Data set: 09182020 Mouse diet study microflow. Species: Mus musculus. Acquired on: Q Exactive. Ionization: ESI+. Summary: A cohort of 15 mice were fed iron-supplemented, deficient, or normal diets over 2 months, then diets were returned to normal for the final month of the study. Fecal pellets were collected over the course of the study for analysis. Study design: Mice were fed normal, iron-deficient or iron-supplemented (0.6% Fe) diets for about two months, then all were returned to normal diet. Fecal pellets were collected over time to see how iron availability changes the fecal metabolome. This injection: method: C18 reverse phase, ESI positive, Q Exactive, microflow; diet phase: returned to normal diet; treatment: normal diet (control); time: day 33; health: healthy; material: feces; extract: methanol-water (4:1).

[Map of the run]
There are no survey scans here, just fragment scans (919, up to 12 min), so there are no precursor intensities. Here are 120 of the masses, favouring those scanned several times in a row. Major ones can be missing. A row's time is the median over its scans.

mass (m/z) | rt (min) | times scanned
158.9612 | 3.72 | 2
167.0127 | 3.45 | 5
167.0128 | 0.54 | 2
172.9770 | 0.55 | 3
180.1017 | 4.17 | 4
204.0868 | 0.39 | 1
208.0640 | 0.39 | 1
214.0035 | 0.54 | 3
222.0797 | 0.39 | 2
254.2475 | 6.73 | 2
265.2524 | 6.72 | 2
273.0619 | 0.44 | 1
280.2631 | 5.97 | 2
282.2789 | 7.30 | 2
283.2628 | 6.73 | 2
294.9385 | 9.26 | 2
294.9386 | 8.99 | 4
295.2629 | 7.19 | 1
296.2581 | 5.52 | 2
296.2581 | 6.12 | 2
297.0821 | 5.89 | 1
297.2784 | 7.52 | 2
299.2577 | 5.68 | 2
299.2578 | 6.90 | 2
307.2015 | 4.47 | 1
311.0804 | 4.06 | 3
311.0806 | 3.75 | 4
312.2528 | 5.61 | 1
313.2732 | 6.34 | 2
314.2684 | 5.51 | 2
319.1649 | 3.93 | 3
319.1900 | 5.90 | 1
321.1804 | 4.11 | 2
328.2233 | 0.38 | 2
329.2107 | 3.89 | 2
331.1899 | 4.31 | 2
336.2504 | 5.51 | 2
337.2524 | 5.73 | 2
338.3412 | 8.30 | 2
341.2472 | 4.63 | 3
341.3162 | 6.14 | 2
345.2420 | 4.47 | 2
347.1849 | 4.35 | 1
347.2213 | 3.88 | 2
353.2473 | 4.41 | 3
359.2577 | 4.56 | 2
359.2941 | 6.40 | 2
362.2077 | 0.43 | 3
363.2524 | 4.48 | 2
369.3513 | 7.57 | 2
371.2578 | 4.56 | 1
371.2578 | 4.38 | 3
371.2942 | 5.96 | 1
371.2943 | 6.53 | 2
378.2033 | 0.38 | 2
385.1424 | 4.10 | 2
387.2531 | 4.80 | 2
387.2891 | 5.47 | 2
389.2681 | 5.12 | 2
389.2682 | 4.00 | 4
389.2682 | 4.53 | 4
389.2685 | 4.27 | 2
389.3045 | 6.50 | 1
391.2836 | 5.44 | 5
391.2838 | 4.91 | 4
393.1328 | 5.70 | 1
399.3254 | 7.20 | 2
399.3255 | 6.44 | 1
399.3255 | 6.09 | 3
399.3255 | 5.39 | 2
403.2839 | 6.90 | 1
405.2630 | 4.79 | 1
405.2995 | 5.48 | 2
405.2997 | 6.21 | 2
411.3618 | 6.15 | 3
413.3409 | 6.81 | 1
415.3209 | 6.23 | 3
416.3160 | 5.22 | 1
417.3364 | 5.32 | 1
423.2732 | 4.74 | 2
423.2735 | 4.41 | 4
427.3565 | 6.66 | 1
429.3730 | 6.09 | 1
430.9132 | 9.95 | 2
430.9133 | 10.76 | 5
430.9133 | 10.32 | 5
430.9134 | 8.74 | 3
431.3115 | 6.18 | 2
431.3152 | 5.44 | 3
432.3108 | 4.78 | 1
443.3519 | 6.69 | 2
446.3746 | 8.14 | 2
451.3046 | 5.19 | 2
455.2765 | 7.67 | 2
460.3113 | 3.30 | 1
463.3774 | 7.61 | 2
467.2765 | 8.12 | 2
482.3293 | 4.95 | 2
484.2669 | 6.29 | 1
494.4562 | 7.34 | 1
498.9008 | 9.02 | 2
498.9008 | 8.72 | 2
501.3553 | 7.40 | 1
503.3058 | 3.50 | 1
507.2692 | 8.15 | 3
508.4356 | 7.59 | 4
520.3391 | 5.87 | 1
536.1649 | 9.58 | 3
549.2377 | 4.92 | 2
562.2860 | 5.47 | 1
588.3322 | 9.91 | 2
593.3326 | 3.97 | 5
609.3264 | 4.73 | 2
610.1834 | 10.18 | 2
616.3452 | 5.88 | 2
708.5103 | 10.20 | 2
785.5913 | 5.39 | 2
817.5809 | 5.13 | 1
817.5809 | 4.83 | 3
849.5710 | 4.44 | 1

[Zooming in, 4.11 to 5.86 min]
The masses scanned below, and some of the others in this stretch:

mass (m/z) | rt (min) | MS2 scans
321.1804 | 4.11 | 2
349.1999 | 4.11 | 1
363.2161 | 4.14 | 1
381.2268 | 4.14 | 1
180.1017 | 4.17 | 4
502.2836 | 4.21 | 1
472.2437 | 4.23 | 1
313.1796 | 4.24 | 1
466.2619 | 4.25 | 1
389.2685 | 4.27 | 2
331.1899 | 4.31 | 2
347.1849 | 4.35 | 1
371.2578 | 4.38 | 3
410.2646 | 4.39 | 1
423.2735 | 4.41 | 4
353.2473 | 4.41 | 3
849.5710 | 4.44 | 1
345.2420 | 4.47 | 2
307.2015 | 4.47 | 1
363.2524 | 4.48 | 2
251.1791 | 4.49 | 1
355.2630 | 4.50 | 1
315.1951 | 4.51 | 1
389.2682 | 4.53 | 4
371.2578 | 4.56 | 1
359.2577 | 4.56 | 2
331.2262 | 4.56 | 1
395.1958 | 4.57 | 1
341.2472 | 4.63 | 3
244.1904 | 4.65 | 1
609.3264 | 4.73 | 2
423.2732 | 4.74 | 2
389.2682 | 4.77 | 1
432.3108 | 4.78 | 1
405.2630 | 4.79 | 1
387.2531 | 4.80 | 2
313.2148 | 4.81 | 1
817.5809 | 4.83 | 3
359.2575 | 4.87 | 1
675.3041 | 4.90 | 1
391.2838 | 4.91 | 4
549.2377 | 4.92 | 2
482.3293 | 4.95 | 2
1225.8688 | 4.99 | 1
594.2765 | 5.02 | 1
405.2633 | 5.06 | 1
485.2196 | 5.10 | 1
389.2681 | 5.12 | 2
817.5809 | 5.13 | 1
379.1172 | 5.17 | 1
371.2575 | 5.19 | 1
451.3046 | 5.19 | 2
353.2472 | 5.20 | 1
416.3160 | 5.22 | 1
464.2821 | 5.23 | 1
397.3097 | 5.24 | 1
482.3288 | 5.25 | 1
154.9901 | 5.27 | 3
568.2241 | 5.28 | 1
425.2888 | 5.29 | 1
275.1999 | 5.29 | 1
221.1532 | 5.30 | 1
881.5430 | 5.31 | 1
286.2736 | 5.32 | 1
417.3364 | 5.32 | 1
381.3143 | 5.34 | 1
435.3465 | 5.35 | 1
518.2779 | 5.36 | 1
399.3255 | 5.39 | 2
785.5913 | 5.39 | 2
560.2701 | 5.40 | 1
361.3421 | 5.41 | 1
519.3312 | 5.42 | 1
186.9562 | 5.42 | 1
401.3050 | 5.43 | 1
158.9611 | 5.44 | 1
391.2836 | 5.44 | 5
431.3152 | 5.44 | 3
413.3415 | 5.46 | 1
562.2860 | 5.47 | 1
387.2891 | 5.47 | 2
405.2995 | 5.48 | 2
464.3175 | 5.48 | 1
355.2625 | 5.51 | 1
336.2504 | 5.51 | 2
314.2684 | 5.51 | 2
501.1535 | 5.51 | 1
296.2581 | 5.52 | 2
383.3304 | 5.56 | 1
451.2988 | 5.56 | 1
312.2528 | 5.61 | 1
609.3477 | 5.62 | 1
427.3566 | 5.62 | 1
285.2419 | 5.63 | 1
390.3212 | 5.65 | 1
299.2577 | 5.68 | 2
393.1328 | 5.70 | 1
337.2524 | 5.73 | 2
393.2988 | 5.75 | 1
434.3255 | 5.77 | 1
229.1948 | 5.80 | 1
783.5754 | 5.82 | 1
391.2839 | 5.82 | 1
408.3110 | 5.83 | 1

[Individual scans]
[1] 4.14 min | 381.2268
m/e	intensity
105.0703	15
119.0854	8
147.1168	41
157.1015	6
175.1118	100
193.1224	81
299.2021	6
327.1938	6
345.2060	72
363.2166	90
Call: Composition C21H33O6+; not identified further. Confidence 0.99.
Peaks: m/z 105.0703 C8H9+ | m/z 119.0854 C9H11+ | m/z 147.1168 C11H15+ | m/z 157.1015 C12H13+ | m/z 175.1118 C12H15O+ | m/z 193.1224 C12H17O2+ | m/z 345.2060 C21H29O4+ | m/z 363.2166 C21H31O5+

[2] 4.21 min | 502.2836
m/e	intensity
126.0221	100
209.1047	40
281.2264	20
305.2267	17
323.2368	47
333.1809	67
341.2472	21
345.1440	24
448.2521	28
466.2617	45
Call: Likely formula C25H43NO7S ([M+H]+, ion C25H44NO7S+). Confidence 0.91. Class: Steroids and steroid derivatives.
Chance of each structure for C25H43NO7S [M+H]+: CC(CC(=O)NCCS(=O)(=O)O)C1CCC2C3C(O)C(O)C4CC(O)CCC4(C)C3CCC12C (in silico) 17% | CC12CCC(O)CC1CC(O)C1C2CC(O)C2(C)C(CCCC(=O)NCCS(=O)(=O)O)CCC12 4% | none of these 79%
Peaks: m/z 126.0221 C2H8NO3S+ | m/z 209.1047 C11H15NO3+• | m/z 305.2267 C23H29+ | m/z 323.2368 C23H31O+ | m/z 341.2472 C23H33O2+ | m/z 448.2521 C25H38NO4S+ | m/z 466.2617 C25H40NO5S+

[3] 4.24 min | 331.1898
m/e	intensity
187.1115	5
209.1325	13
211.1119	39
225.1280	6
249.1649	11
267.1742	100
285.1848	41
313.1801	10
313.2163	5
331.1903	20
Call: [M+H]+ of C20H26O4; a weak lead is 15-Hydroxy-7-oxodehydroabietic acid, CC(C)(O)c1ccc2c(c1)C(=O)CC1C(C)(C(=O)O)CCCC21C or something close to it. Confidence 0.66. Class: Prenol lipids.
Chance of each structure for C20H26O4 [M+H]+: 15-Hydroxy-7-oxodehydroabietic acid, CC(C)(O)c1ccc2c(c1)C(=O)CC1C(C)(C(=O)O)CCCC21C 24% | C=C(CO)c1ccc2c(c1)C(O)CC1C(C)(C(=O)O)CCCC21C 12% | none of these 64%
Peaks: m/z 187.1115 C13H15O+ | m/z 209.1325 C16H17+ | m/z 211.1119 C15H15O+ | m/z 225.1280 C16H17O+ | m/z 249.1649 C19H21+ | m/z 267.1742 C19H23O+ | m/z 285.1848 C19H25O2+ | m/z 313.1801 C20H25O3+ | m/z 331.1903 C20H27O4+ (precursor)

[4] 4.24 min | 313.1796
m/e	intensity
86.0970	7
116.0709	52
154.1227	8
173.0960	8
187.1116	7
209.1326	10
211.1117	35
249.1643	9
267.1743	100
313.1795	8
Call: Elutes with scan 3, and the two masses fit one molecule, C20H26O4, as [M+H]+ there and [M+H-H2O]+ here. The ion is then C20H25O3+.
Chance of each structure: C=C(CO)c1ccc2c(c1)C(O)CC1C(C)(C(=O)O)CCCC21C as [M+H-H2O]+ 13% | 15-Hydroxy-7-oxodehydroabietic acid, CC(C)(O)c1ccc2c(c1)C(=O)CC1C(C)(C(=O)O)CCCC21C as [M+H-H2O]+ 8% | C=C(C)c1ccc2c(c1)C(=O)CC1C(C)(C(=O)O)CCCC21C as [M+H]+ (in silico) 6% | none of these 73%
Peaks: m/z 173.0960 C12H13O+ | m/z 187.1116 C13H15O+ | m/z 209.1326 C16H17+ | m/z 211.1117 C15H15O+ | m/z 249.1643 C19H21+ | m/z 267.1743 C19H23O+ | m/z 313.1795 C20H25O3+ (precursor)

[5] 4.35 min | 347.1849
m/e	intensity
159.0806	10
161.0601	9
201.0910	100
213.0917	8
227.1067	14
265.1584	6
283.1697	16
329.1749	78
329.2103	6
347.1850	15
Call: Composition C20H27O5+; not identified further. Confidence 1.00. Class: Prenol lipids.
Peaks: m/z 159.0806 C11H11O+ | m/z 161.0601 C10H9O2+ | m/z 201.0910 C13H13O2+ | m/z 213.0917 C14H13O2+ | m/z 227.1067 C15H15O2+ | m/z 265.1584 C19H21O+ | m/z 283.1697 C19H23O2+ | m/z 329.1749 C20H25O4+ | m/z 347.1850 C20H27O5+ (precursor)

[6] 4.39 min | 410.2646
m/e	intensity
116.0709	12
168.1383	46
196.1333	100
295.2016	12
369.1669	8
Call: Likely formula C21H35N3O5 ([M+H]+, ion C21H36N3O5+). Confidence 0.99. Class: Carboxylic acids and derivatives.
Peaks: m/z 116.0709 C5H10NO2+ | m/z 168.1383 C10H18NO+ | m/z 196.1333 C11H18NO2+ | m/z 295.2016 C16H27N2O3+

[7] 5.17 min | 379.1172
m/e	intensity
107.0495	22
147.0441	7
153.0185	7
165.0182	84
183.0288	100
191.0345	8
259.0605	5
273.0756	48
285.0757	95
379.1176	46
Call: Composition C22H19O6+; not identified further. Confidence 1.00. Class: Diarylheptanoids.
Peaks: m/z 107.0495 C7H7O+ | m/z 147.0441 C9H7O2+ | m/z 153.0185 C7H5O4+ | m/z 165.0182 C8H5O4+ | m/z 183.0288 C8H7O5+ | m/z 191.0345 C10H7O4+ | m/z 259.0605 C14H11O5+ | m/z 273.0756 C15H13O5+ | m/z 285.0757 C16H13O5+ | m/z 379.1176 C22H19O6+ (precursor)

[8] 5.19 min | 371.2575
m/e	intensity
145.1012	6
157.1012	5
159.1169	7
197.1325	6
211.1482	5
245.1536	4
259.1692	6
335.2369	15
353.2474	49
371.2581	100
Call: Composition C24H35O3+; not identified further. Confidence 1.00. Class: Steroids and steroid derivatives.
Peaks: m/z 145.1012 C11H13+ | m/z 157.1012 C12H13+ | m/z 159.1169 C12H15+ | m/z 197.1325 C15H17+ | m/z 211.1482 C16H19+ | m/z 245.1536 C16H21O2+ | m/z 259.1692 C17H23O2+ | m/z 335.2369 C24H31O+ | m/z 353.2474 C24H33O2+ | m/z 371.2581 C24H35O3+ (precursor)

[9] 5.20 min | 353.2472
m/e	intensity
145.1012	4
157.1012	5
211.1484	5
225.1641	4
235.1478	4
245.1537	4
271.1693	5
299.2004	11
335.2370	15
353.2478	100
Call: Composition C24H33O2+; not identified further. Confidence 0.94. Class: Steroids and steroid derivatives.
Peaks: m/z 145.1012 C11H13+ | m/z 157.1012 C12H13+ | m/z 211.1484 C16H19+ | m/z 225.1641 C17H21+ | m/z 235.1478 C18H19+ | m/z 245.1537 C16H21O2+ | m/z 271.1693 C18H23O2+ | m/z 299.2004 C20H27O2+ | m/z 335.2370 C24H31O+ | m/z 353.2478 C24H33O2+ (precursor)

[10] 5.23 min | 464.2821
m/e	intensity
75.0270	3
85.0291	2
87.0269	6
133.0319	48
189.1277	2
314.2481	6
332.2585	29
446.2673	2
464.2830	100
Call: Likely formula C26H41NO4S ([M+H]+, ion C26H42NO4S+). Confidence 0.74.
Chance of each structure for C26H41NO4S [M+H]+: CSCCC(N=C1CCC2C3CCC4CC(OC(C)=O)CCC4(C)C3CCC12C)C(=O)O 24% | CSCCC(N=C1CCC2(C)C(CCC3C2CCC2(C)C3CCC2(O)C(C)=O)C1)C(=O)O (in silico) 3% | none of these 73%
Peaks: m/z 75.0270 C3H7S+ | m/z 85.0291 C4H5O2+ | m/z 87.0269 C4H7S+ | m/z 133.0319 C5H9O2S+ | m/z 189.1277 C13H17O+ | m/z 314.2481 C21H32NO+ | m/z 332.2585 C21H34NO2+ | m/z 464.2830 C26H42NO4S+ (precursor)

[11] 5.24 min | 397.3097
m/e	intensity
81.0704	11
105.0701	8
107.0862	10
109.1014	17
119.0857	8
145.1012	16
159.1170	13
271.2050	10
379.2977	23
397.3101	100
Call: Composition C27H41O2+; not identified further. Confidence 1.00. Class: Steroids and steroid derivatives.
Peaks: m/z 81.0704 C6H9+ | m/z 105.0701 C8H9+ | m/z 107.0862 C8H11+ | m/z 109.1014 C8H13+ | m/z 119.0857 C9H11+ | m/z 145.1012 C11H13+ | m/z 159.1170 C12H15+ | m/z 397.3101 C27H41O2+ (precursor)

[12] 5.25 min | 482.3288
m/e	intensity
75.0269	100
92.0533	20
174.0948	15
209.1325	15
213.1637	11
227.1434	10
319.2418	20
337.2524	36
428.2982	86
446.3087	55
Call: Likely formula C27H47NO4S ([M+H]+, ion C27H48NO4S+). Confidence 0.97. Class: Steroids and steroid derivatives.
Chance of each structure for C27H47NO4S [M+H]+: CSCCNC(=O)CCC(C)C1CCC2C3C(O)CC4CC(O)CCC4(C)C3CC(O)C12C 45% | CSCCNC(=O)CCC(C)C1CCC2C3C(O)C(O)C4CC(O)CCC4(C)C3CCC12C 14% | CSCCNC(=O)CCC(C)C1C(O)CC2C3C(O)CC4CC(O)CCC4(C)C3CCC21C (in silico) 3% | none of these 38%
Peaks: m/z 75.0269 C3H7S+ | m/z 92.0533 C3H10NS+ | m/z 174.0948 C8H16NOS+ | m/z 209.1325 C16H17+ | m/z 213.1637 C16H21+ | m/z 227.1434 C16H19O+ | m/z 319.2418 C24H31+ | m/z 337.2524 C24H33O+ | m/z 428.2982 C27H42NOS+ | m/z 446.3087 C27H44NO2S+

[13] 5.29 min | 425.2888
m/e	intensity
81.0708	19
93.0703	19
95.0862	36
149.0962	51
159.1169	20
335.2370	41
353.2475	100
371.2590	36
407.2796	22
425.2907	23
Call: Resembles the [M+H]+ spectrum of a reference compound (CC(CCC(=O)O)C1CCC2C3C(=O)C(O)C4CC(O)CCC4(C)C3CCC12C, m/z 407.2792); the precursor differs by +H2O. Ion formula C24H41O6+. Suggests water added: a hydrated form, or a less dehydrated ion of the same compound. Treat the relationship as a lead only.
Peaks: m/z 81.0708 C6H9+ | m/z 93.0703 C7H9+ | m/z 95.0862 C7H11+ | m/z 149.0962 C10H13O+ | m/z 159.1169 C12H15+ | m/z 335.2370 C24H31O+ | m/z 353.2475 C24H33O2+ | m/z 371.2590 C24H35O3+ | m/z 407.2796 C24H39O5+ | m/z 425.2907 C24H41O6+ (precursor)

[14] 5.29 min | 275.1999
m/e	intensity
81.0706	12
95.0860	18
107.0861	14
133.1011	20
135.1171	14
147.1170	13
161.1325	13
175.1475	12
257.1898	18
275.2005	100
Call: Composition C18H27O2+; not identified further. Confidence 0.99.
Peaks: m/z 81.0706 C6H9+ | m/z 95.0860 C7H11+ | m/z 107.0861 C8H11+ | m/z 133.1011 C10H13+ | m/z 135.1171 C10H15+ | m/z 147.1170 C11H15+ | m/z 161.1325 C12H17+ | m/z 175.1475 C13H19+ | m/z 257.1898 C18H25O+ | m/z 275.2005 C18H27O2+ (precursor)

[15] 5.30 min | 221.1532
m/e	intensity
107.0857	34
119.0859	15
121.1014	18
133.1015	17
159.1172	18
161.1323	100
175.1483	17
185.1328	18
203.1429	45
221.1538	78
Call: Composition C14H21O2+; not identified further. Confidence 1.00.
Peaks: m/z 107.0857 C8H11+ | m/z 119.0859 C9H11+ | m/z 133.1015 C10H13+ | m/z 159.1172 C12H15+ | m/z 161.1323 C12H17+ | m/z 175.1483 C13H19+ | m/z 185.1328 C14H17+ | m/z 203.1429 C14H19O+ | m/z 221.1538 C14H21O2+ (precursor)

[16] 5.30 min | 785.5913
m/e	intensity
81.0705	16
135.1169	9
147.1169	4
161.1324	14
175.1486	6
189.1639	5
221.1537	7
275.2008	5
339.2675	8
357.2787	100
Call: Composition C48H81O8+; not identified further. Confidence 1.00. Class: Steroids and steroid derivatives.
Peaks: m/z 81.0705 C6H9+ | m/z 135.1169 C10H15+ | m/z 147.1169 C11H15+ | m/z 161.1324 C12H17+ | m/z 175.1486 C13H19+ | m/z 189.1639 C14H21+ | m/z 221.1537 C14H21O2+ | m/z 275.2008 C18H27O2+ | m/z 357.2787 C24H37O2+

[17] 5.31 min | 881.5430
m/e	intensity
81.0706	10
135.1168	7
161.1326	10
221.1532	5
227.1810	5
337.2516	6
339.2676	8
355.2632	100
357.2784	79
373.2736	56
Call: Low-mass fragments fit 161.1326 C12H17+, 135.1168 C10H15+. No confident formula. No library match.

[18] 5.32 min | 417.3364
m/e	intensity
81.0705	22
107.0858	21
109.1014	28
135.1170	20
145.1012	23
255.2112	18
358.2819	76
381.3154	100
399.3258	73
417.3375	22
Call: Likely formula C27H48O5 ([M+H-2H2O]+, ion C27H45O3+). Confidence 0.87. Class: Steroids and steroid derivatives.
Chance of each structure for C27H48O5 [M+H-2H2O]+: CC(CO)CC(O)CC(C)C1CCC2C3C(O)CC4CC(O)CCC4(C)C3CC(O)C12C 6% | Latimerol, CC(CCCC(CO)CO)C1CCC2C3C(O)CC4CC(O)CCC4(C)C3CC(O)C12C 5% | 5beta-Bufol, CC(CCCC(C)(O)CO)C1CCC2C3C(O)CC4CC(O)CCC4(C)C3CC(O)C12C 4% | none of these 85%
Peaks: m/z 81.0705 C6H9+ | m/z 107.0858 C8H11+ | m/z 109.1014 C8H13+ | m/z 135.1170 C10H15+ | m/z 145.1012 C11H13+ | m/z 255.2112 C19H27+ | m/z 381.3154 C27H41O+ | m/z 399.3258 C27H43O2+ | m/z 417.3375 C27H45O3+ (precursor)

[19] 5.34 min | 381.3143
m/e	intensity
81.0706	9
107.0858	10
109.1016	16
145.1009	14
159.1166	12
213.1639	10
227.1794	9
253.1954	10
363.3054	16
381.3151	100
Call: Composition C27H41O+; not identified further. A better scan would help confirm this. Confidence 0.98.
Chance of each structure: Secalciferol, C=C1CCC(O)CC1=CC=C1CCCC2(C)C1CCC2C(C)CCC(O)C(C)(C)O as [M+H-2H2O]+ 18% | CC(C=CC1CC1C)C1CCC2C3=CC=C4CC(O)CCC4(C)C3CCC21C as [M+H]+ 5% | C=C(C)CC=CC(C)C1CCC2C3=CC=C4CC(O)CCC4(C)C3CCC21C as [M+H]+ 3% | none of these 74%
Peaks: m/z 81.0706 C6H9+ | m/z 107.0858 C8H11+ | m/z 109.1016 C8H13+ | m/z 145.1009 C11H13+ | m/z 159.1166 C12H15+ | m/z 213.1639 C16H21+ | m/z 227.1794 C17H23+ | m/z 253.1954 C19H25+ | m/z 363.3054 C27H39+ | m/z 381.3151 C27H41O+ (precursor)

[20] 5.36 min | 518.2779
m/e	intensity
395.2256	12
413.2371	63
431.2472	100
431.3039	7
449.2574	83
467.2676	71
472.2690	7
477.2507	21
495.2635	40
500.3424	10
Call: Candidate ion formulas, none certain: C28H41ClN3O4+, score 0.09. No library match.

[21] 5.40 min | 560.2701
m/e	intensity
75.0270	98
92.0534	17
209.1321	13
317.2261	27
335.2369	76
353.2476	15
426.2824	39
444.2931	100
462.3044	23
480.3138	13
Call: Best ion formula, uncertain: C27H46NO7S2+. Confidence 0.67.
Chance of each structure for C27H45NO7S2 [M+H]+: CSCCNC(=O)CCC(C)C1CCC2C3C(=O)CC4CC(OS(=O)(=O)O)CCC4(C)C3CC(O)C12C (in silico) 12% | none of these 88%
Peaks: m/z 75.0270 C3H7S+ | m/z 92.0534 C3H10NS+ | m/z 209.1321 C16H17+ | m/z 317.2261 C24H29+ | m/z 335.2369 C24H31O+ | m/z 353.2476 C24H33O2+ | m/z 462.3044 C27H44NO3S+ | m/z 480.3138 C27H46NO4S+

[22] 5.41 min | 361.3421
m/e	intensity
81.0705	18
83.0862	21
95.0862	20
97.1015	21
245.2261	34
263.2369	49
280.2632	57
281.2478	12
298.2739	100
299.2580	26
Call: Best ion formula, uncertain: C20H45N2O3+. Another ion of the same compound would help confirm this. Confidence 0.71.
Peaks: m/z 81.0705 C6H9+ | m/z 83.0862 C6H11+ | m/z 95.0862 C7H11+ | m/z 97.1015 C7H13+ | m/z 280.2632 C18H34NO+ | m/z 298.2739 C18H36NO2+

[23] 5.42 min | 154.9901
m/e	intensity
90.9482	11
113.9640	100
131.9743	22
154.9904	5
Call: Likely inorganic or metal-containing ion. Confidence 0.80.

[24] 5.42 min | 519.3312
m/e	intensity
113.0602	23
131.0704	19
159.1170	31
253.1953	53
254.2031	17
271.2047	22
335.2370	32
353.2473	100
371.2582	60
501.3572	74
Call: Best ion formula, uncertain: C30H47O7+. Confidence 0.88. Class: Steroids and steroid derivatives.
Peaks: m/z 113.0602 C6H9O2+ | m/z 131.0704 C6H11O3+ | m/z 159.1170 C12H15+ | m/z 253.1953 C19H25+ | m/z 254.2031 C19H26+• | m/z 353.2473 C24H33O2+ | m/z 371.2582 C24H35O3+

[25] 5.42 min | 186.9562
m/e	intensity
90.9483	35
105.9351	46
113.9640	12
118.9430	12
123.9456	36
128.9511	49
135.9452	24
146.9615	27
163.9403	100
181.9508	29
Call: Likely inorganic or metal-containing ion. Confidence 0.80.

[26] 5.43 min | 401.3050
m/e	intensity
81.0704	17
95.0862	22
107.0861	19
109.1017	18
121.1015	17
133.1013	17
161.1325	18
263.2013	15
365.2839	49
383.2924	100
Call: Composition C26H41O3+; not identified further. Confidence 1.00. Class: Steroids and steroid derivatives.
Chance of each structure: Inecalcitol, CC(CC#CC(C)(C)O)C1CCC2C(=CC=C3CC(O)CC(O)C3)CCCC21C as [M+H]+ 18% | CCC1C(=O)C2C3CCC(C(C)CCC(=O)O)C3(C)CCC2C2(C)CCC(O)CC12 as [M+H-H2O]+ 17% | CC=C1C(=O)C2C(CCC3(C)C(C(C)CCC(=O)O)CCC23)C2(C)CCCCC12 as [M+H]+ 4% | CC(CCC(=O)O)C1CCC2C1(C)CCC13CC21C(O)C(C)C1CC(O)CCC13C as [M+H-H2O]+ 4% | none of these 57%
Peaks: m/z 81.0704 C6H9+ | m/z 95.0862 C7H11+ | m/z 107.0861 C8H11+ | m/z 109.1017 C8H13+ | m/z 133.1013 C10H13+ | m/z 161.1325 C12H17+ | m/z 263.2013 C17H27O2+ | m/z 365.2839 C26H37O+

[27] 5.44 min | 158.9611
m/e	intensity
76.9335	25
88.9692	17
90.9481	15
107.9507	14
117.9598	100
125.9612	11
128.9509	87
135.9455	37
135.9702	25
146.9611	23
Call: Likely inorganic or metal-containing ion. Confidence 0.80.

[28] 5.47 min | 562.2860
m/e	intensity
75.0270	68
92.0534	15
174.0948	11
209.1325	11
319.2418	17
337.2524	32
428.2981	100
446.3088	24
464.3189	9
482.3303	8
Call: Likely formula C27H47NO7S2 ([M+H]+, ion C27H48NO7S2+). Confidence 0.71.
Chance of each structure for C27H47NO7S2 [M+H]+: CSCCNC(=O)CCC(C)C1CCC2C3C(O)CC4CC(OS(=O)(=O)O)CCC4(C)C3CC(O)C12C (in silico) 12% | CSCCNC(=O)CCC(C)C1CCC2C3C(OS(=O)(=O)O)CC4CC(O)CCC4(C)C3CC(O)C12C (in silico) 4% | none of these 84%
Peaks: m/z 75.0270 C3H7S+ | m/z 92.0534 C3H10NS+ | m/z 174.0948 C8H16NOS+ | m/z 209.1325 C16H17+ | m/z 319.2418 C24H31+ | m/z 337.2524 C24H33O+ | m/z 464.3189 C27H46NO3S+ | m/z 482.3303 C27H48NO4S+

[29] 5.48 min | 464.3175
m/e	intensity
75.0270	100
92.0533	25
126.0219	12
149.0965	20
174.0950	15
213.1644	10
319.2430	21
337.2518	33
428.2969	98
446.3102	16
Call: Tentatively CSCCNC(=O)CCC(C)C1CCC2C3C(O)CC4CC(O)CCC4(C)C3CC(O)C12C (C27H47NO4S, [M+H-H2O]+). Confidence 0.53. Class: Steroids and steroid derivatives.
Chance of each structure for C27H47NO4S [M+H-H2O]+: CSCCNC(=O)CCC(C)C1CCC2C3C(O)CC4CC(O)CCC4(C)C3CC(O)C12C 53% | CSCCNC(=O)CCC(C)C1CCC2C3C(O)C(O)C4CC(O)CCC4(C)C3CCC12C 9% | none of these 38%
Peaks: m/z 75.0270 C3H7S+ | m/z 92.0533 C3H10NS+ | m/z 126.0219 C2H8NO3S+ | m/z 149.0965 C10H13O+ | m/z 174.0950 C8H16NOS+ | m/z 213.1644 C16H21+ | m/z 319.2430 C24H31+ | m/z 446.3102 C27H44NO2S+

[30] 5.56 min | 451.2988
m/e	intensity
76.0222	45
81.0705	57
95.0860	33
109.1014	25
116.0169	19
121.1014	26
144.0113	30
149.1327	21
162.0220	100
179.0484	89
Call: Likely formula C25H42N2O3S ([M+H]+, ion C25H43N2O3S+). Confidence 0.77. Class: Carboxylic acids and derivatives.
Chance of each structure for C25H42N2O3S [M+H]+: S-[(2E,6E,10E)-geranylgeranyl]-cysteinylglycine, CC(C)=CCCC(C)=CCCC(C)=CCCC(C)=CCSCC(N)C(=O)NCC(=O)O 47% | none of these 53%
Peaks: m/z 76.0222 C2H6NS+ | m/z 81.0705 C6H9+ | m/z 95.0860 C7H11+ | m/z 109.1014 C8H13+ | m/z 116.0169 C4H6NOS+ | m/z 144.0113 C5H6NO2S+ | m/z 149.1327 C11H17+ | m/z 162.0220 C5H8NO3S+

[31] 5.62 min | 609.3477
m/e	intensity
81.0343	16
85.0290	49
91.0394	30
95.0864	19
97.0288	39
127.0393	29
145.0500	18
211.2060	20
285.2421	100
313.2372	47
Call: Best ion formula, uncertain: C29H53O13+.
Peaks: m/z 81.0343 C5H5O+ | m/z 85.0290 C4H5O2+ | m/z 91.0394 C3H7O3+ | m/z 95.0864 C7H11+ | m/z 97.0288 C5H5O2+ | m/z 127.0393 C6H7O3+ | m/z 145.0500 C6H9O4+ | m/z 211.2060 C14H27O+ | m/z 285.2421 C17H33O3+ | m/z 313.2372 C18H33O4+

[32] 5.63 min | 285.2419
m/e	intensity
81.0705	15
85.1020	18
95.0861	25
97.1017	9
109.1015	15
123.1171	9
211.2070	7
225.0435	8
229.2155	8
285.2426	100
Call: A weak lead: MG 14:0, C17H34O4, [M+H-H2O]+. Confidence 0.66.
Peaks: m/z 81.0705 C6H9+ | m/z 85.1020 C6H13+ | m/z 95.0861 C7H11+ | m/z 97.1017 C7H13+ | m/z 109.1015 C8H13+ | m/z 123.1171 C9H15+ | m/z 285.2426 C17H33O3+ (precursor)

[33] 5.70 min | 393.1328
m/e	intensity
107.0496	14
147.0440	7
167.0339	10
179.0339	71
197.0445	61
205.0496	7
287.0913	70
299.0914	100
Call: Likely formula C23H20O6 ([M+H]+, ion C23H21O6+). Confidence 1.00. Class: Diarylheptanoids.
Chance of each structure for C23H20O6 [M+H]+: COc1cc(O)c(Cc2ccccc2O)c(O)c1C(=O)C=Cc1ccc(O)cc1 17% | methylphelligrin A, COc1cc2c(c(O)c1Cc1ccccc1O)C(=O)CC(c1ccc(O)cc1)O2 14% | Methylphelligrin B, COc1cc(O)c2c(c1Cc1ccccc1O)OC(c1ccc(O)cc1)CC2=O 11% | COc1cc(O)c(Cc2ccccc2O)c2c1C(=O)CC(c1ccc(O)cc1)O2 (in silico) 10% | none of these 48%
Peaks: m/z 107.0496 C7H7O+ | m/z 147.0440 C9H7O2+ | m/z 167.0339 C8H7O4+ | m/z 179.0339 C9H7O4+ | m/z 197.0445 C9H9O5+ | m/z 205.0496 C11H9O4+ | m/z 287.0913 C16H15O5+ | m/z 299.0914 C17H15O5+

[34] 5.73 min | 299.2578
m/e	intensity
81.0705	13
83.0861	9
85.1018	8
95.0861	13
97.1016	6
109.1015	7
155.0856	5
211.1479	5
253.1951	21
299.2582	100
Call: Composition C18H35O3+; not identified further. Confidence 1.00.
Peaks: m/z 81.0705 C6H9+ | m/z 83.0861 C6H11+ | m/z 85.1018 C6H13+ | m/z 95.0861 C7H11+ | m/z 97.1016 C7H13+ | m/z 109.1015 C8H13+ | m/z 299.2582 C18H35O3+ (precursor)

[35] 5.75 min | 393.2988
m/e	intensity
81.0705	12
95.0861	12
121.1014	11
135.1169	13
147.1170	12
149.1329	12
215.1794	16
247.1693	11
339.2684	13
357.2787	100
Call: Likely Deoxycholic acid, CC(CCC(=O)O)C1CCC2C3CCC4CC(O)CCC4(C)C3CC(O)C12C or a close isomer (C24H40O4, [M+H]+). Confidence 0.70. Class: Steroids and steroid derivatives.
Chance of each structure for C24H40O4 [M+H]+: Deoxycholic acid, CC(CCC(=O)O)C1CCC2C3CCC4CC(O)CCC4(C)C3CC(O)C12C 38% | Hyodeoxycholic acid, CC(CCC(=O)O)C1CCC2C3CC(O)C4CC(O)CCC4(C)C3CCC12C 11% | ChenoDeoxyCholic acid, CC(CCC(=O)O)C1CCC2C3C(O)CC4CC(O)CCC4(C)C3CCC12C 11% | CC(CCC(=O)O)C1CCC2C3CCC4CC(O)CCC4(C)C3C(O)CC12C 4% | none of these 36%
Peaks: m/z 81.0705 C6H9+ | m/z 95.0861 C7H11+ | m/z 135.1169 C10H15+ | m/z 147.1170 C11H15+ | m/z 149.1329 C11H17+ | m/z 215.1794 C16H23+ | m/z 247.1693 C16H23O2+ | m/z 339.2684 C24H35O+ | m/z 357.2787 C24H37O2+

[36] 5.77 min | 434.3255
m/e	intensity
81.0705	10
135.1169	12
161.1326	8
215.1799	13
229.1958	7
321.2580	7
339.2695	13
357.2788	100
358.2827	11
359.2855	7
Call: Best ion formula, uncertain: C26H44NO4+. Confidence 0.53.
Peaks: m/z 81.0705 C6H9+ | m/z 135.1169 C10H15+ | m/z 161.1326 C12H17+ | m/z 215.1799 C16H23+ | m/z 229.1958 C17H25+ | m/z 321.2580 C24H33+ | m/z 339.2695 C24H35O+ | m/z 357.2788 C24H37O2+

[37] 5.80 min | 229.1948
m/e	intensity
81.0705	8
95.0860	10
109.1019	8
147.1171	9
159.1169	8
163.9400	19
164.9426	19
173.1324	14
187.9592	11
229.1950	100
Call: Best ion formula, uncertain: C17H25+.

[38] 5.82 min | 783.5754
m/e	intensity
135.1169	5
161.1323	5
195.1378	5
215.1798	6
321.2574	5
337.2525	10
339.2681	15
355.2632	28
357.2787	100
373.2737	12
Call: Best ion formula, uncertain: C48H79O8+. Confidence 0.58.
Chance of each structure for C48H78O8 [M+H]+: CC(CCC(=O)O)C1CCC2C3C(O)CC4CC(OC(=O)CCC(C)C5CCC6C7C(O)CC8CC(O)CCC8(C)C7CC(O)C56C)CCC4(C)C3CCC12C 8% | CC(CCC(=O)OC1CCC2(C)C(C1)CC(O)C1C2CC(O)C2(C)C(C(C)CCC(=O)O)CCC12)C1CCC2C3CCC4CC(O)CCC4(C)C3CC(O)C12C 3% | none of these 89%
Peaks: m/z 135.1169 C10H15+ | m/z 161.1323 C12H17+ | m/z 195.1378 C12H19O2+ | m/z 215.1798 C16H23+ | m/z 321.2574 C24H33+ | m/z 337.2525 C24H33O+ | m/z 339.2681 C24H35O+ | m/z 355.2632 C24H35O2+ | m/z 357.2787 C24H37O2+ | m/z 373.2737 C24H37O3+

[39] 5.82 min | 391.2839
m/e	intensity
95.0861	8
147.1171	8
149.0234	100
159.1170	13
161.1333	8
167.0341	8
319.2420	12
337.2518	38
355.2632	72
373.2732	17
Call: Likely 12-Ketolithocholic acid, CC(CCC(=O)O)C1CCC2C3CCC4CC(O)CCC4(C)C3CC(=O)C12C or a close isomer (C24H38O4, [M+H]+). Confidence 0.76.
Chance of each structure for C24H38O4 [M+H]+: 12-Ketolithocholic acid, CC(CCC(=O)O)C1CCC2C3CCC4CC(O)CCC4(C)C3CC(=O)C12C 29% | 3beta-Hydroxy-11-oxo-5beta-cholan-24-oic Acid, CC(CCC(=O)O)C1CCC2C3CCC4CC(O)CCC4(C)C3C(=O)CC12C 12% | 3alpha,7beta-Dihydroxy-5beta-chol-22-en-24-oic Acid, CC(C=CC(=O)O)C1CCC2C3C(O)CC4CC(O)CCC4(C)C3CCC12C 6% | 7beta-Hydroxy-12-oxo-5beta-cholan-24-oic Acid, CC(CCC(=O)O)C1CCC2C3C(O)CC4CCCCC4(C)C3CC(=O)C12C 5% | none of these 48%
Peaks: m/z 95.0861 C7H11+ | m/z 147.1171 C11H15+ | m/z 149.0234 C8H5O3+ | m/z 159.1170 C12H15+ | m/z 161.1333 C12H17+ | m/z 167.0341 C8H7O4+ | m/z 319.2420 C24H31+ | m/z 355.2632 C24H35O2+ | m/z 373.2732 C24H37O3+

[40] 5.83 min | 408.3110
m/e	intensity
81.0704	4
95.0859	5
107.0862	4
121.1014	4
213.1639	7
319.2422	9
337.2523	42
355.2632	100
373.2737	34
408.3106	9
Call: Elutes with scan 39, and together they fit one molecule, C24H38O4, as [M+H]+ there and [M+NH4]+ here. From this scan alone: [M+NH4]+ of C24H38O4; a weak lead is 7alpha-hydroxy-3-oxo-5beta-cholan-24-oate, CC(CCC(=O)O)C1CCC2C3C(O)CC4CC(=O)CCC4(C)C3CCC12C or something close to it. Confidence 0.68.
Peaks: m/z 81.0704 C6H9+ | m/z 95.0859 C7H11+ | m/z 107.0862 C8H11+ | m/z 213.1639 C16H21+ | m/z 319.2422 C24H31+ | m/z 337.2523 C24H33O+ | m/z 355.2632 C24H35O2+ | m/z 373.2737 C24H37O3+ | m/z 408.3106 C24H42NO4+ (precursor)

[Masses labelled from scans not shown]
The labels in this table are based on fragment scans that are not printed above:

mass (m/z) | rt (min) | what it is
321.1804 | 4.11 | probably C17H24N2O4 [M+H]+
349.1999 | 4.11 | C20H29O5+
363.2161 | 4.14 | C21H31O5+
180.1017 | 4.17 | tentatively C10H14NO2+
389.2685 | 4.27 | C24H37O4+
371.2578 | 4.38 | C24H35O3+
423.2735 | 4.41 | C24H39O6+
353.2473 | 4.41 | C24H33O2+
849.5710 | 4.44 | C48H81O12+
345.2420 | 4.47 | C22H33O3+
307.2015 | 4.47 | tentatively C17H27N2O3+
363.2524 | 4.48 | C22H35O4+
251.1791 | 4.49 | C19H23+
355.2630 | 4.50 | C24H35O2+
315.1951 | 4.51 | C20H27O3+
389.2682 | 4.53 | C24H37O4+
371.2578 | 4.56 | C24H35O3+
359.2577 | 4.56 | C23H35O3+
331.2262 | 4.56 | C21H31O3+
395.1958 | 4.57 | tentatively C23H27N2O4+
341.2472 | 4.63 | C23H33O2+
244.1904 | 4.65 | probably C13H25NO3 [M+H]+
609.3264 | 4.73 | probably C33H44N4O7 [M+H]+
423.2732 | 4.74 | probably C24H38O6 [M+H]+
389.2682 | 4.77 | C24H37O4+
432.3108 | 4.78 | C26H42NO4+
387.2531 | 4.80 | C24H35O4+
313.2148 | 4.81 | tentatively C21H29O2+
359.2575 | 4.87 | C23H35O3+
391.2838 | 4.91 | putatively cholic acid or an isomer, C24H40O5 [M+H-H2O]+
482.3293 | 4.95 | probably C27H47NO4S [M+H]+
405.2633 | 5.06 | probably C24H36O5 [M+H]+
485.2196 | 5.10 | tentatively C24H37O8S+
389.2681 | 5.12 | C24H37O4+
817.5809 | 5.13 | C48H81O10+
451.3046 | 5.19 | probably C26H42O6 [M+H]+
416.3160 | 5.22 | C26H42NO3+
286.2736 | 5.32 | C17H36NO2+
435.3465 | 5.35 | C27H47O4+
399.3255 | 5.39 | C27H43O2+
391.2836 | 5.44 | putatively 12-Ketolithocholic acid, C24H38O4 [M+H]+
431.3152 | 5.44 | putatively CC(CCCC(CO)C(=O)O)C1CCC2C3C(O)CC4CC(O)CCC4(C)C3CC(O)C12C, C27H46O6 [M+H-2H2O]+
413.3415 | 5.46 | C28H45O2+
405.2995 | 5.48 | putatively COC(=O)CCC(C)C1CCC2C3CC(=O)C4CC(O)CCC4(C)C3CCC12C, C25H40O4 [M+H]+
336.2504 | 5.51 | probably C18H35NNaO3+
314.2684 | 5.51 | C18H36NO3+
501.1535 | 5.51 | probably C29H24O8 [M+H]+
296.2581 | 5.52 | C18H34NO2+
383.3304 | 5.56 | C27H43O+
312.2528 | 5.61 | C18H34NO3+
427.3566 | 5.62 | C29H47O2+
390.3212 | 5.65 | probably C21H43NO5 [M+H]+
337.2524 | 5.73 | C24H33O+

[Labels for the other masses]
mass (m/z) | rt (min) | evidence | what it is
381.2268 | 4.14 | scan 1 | C21H33O6+
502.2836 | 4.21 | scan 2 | probably C25H43NO7S [M+H]+
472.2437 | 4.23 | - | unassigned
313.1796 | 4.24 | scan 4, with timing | probably [M+H-H2O]+ of the molecule that gives 331.1899 (tentatively 15-Hydroxy-7-oxodehydroabietic acid or an isomer)
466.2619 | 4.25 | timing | probably [M+H-2H2O]+ of the molecule that gives 502.2836 (C25H43NO7S)
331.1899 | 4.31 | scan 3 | tentatively 15-Hydroxy-7-oxodehydroabietic acid or an isomer, C20H26O4 [M+H]+
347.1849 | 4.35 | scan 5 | C20H27O5+
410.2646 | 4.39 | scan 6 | probably C21H35N3O5 [M+H]+
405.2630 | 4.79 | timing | probably [M+H-H2O]+ of the molecule that gives 423.2732 (C24H38O6)
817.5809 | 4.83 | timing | probably [2M+H]+ of the molecule that gives 391.2838 (putatively cholic acid or an isomer)
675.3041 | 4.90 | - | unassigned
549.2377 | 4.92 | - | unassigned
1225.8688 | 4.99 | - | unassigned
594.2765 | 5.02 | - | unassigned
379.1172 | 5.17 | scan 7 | C22H19O6+
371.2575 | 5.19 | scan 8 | C24H35O3+
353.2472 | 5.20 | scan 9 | C24H33O2+
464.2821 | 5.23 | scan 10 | probably C26H41NO4S [M+H]+
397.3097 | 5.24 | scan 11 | C27H41O2+
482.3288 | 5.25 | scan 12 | probably C27H47NO4S [M+H]+
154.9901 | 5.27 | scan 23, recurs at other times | probably an inorganic or metal-containing ion (perhaps background, or a peak's tail)
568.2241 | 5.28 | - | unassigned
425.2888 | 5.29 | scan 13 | C24H41O6+
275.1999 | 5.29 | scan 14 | C18H27O2+
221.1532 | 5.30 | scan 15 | C14H21O2+
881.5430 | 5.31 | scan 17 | unassigned
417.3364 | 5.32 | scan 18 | probably C27H48O5 [M+H-2H2O]+
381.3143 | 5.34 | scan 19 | probably C27H41O+
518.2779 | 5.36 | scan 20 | unassigned
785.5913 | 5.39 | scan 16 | C48H81O8+
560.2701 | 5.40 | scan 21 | tentatively C27H46NO7S2+
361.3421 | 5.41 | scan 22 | tentatively C20H45N2O3+
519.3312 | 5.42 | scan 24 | tentatively C30H47O7+
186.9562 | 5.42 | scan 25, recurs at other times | probably an inorganic or metal-containing ion (perhaps background, or a peak's tail)
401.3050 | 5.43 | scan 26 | C26H41O3+
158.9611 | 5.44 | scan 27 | probably an inorganic or metal-containing ion
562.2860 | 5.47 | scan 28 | probably C27H47NO7S2 [M+H]+
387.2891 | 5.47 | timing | probably [M+H-H2O]+ of the molecule that gives 405.2995 (C25H40O4)
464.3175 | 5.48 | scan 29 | tentatively CSCCNC(=O)CCC(C)C1CCC2C3C(O)CC4CC(O)CCC4(C)C3CC(O)C12C, C27H47NO4S [M+H-H2O]+
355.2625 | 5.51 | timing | probably [M+H-2H2O]+ of the molecule that gives 391.2836 (putatively 12-Ketolithocholic acid)
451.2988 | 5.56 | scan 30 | probably C25H42N2O3S [M+H]+
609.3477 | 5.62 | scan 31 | tentatively C29H53O13+
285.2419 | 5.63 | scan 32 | tentatively MG 14:0, C17H34O4 [M+H-H2O]+
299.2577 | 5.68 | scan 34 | C18H35O3+
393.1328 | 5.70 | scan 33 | probably C23H20O6 [M+H]+
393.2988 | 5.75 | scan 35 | likely Deoxycholic acid or an isomer, C24H40O4 [M+H]+
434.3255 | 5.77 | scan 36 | tentatively C26H44NO4+
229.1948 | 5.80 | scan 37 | tentatively C17H25+
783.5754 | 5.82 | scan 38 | tentatively C48H79O8+
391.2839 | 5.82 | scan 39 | likely 12-Ketolithocholic acid or an isomer, C24H38O4 [M+H]+
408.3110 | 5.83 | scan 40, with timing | tentatively 7alpha-hydroxy-3-oxo-5beta-cholan-24-oate or an isomer, C24H38O4 [M+NH4]+, though it may just be [M+NH4]+ of the molecule that gives 391.2839 (likely 12-Ketolithocholic acid or an isomer)

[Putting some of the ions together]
- At 4.21 min, 2 masses probably come from one molecule, C25H43NO7S: 502.2836 [M+H]+ and 466.2619 [M+H-2H2O]+.
- At 4.31 min, 2 masses probably come from one molecule, tentatively 15-Hydroxy-7-oxodehydroabietic acid or an isomer (C20H26O4): 331.1899 [M+H]+ and 313.1796 [M+H-H2O]+.
- At 4.74 min, 2 masses probably come from one molecule, C24H38O6: 423.2732 [M+H]+ and 405.2630 [M+H-H2O]+.
- At 4.91 min, 2 masses probably come from one molecule, putatively cholic acid or an isomer (C24H40O5): 391.2838 [M+H-H2O]+ and 817.5809 [2M+H]+.
- At 5.44 min, 2 masses probably come from one molecule, putatively 12-Ketolithocholic acid (C24H38O4): 391.2836 [M+H]+ and 355.2625 [M+H-2H2O]+.
- At 5.48 min, 2 masses probably come from one molecule, putatively COC(=O)CCC(C)C1CCC2C3CC(=O)C4CC(O)CCC4(C)C3CCC12C (C25H40O4): 405.2995 [M+H]+ and 387.2891 [M+H-H2O]+.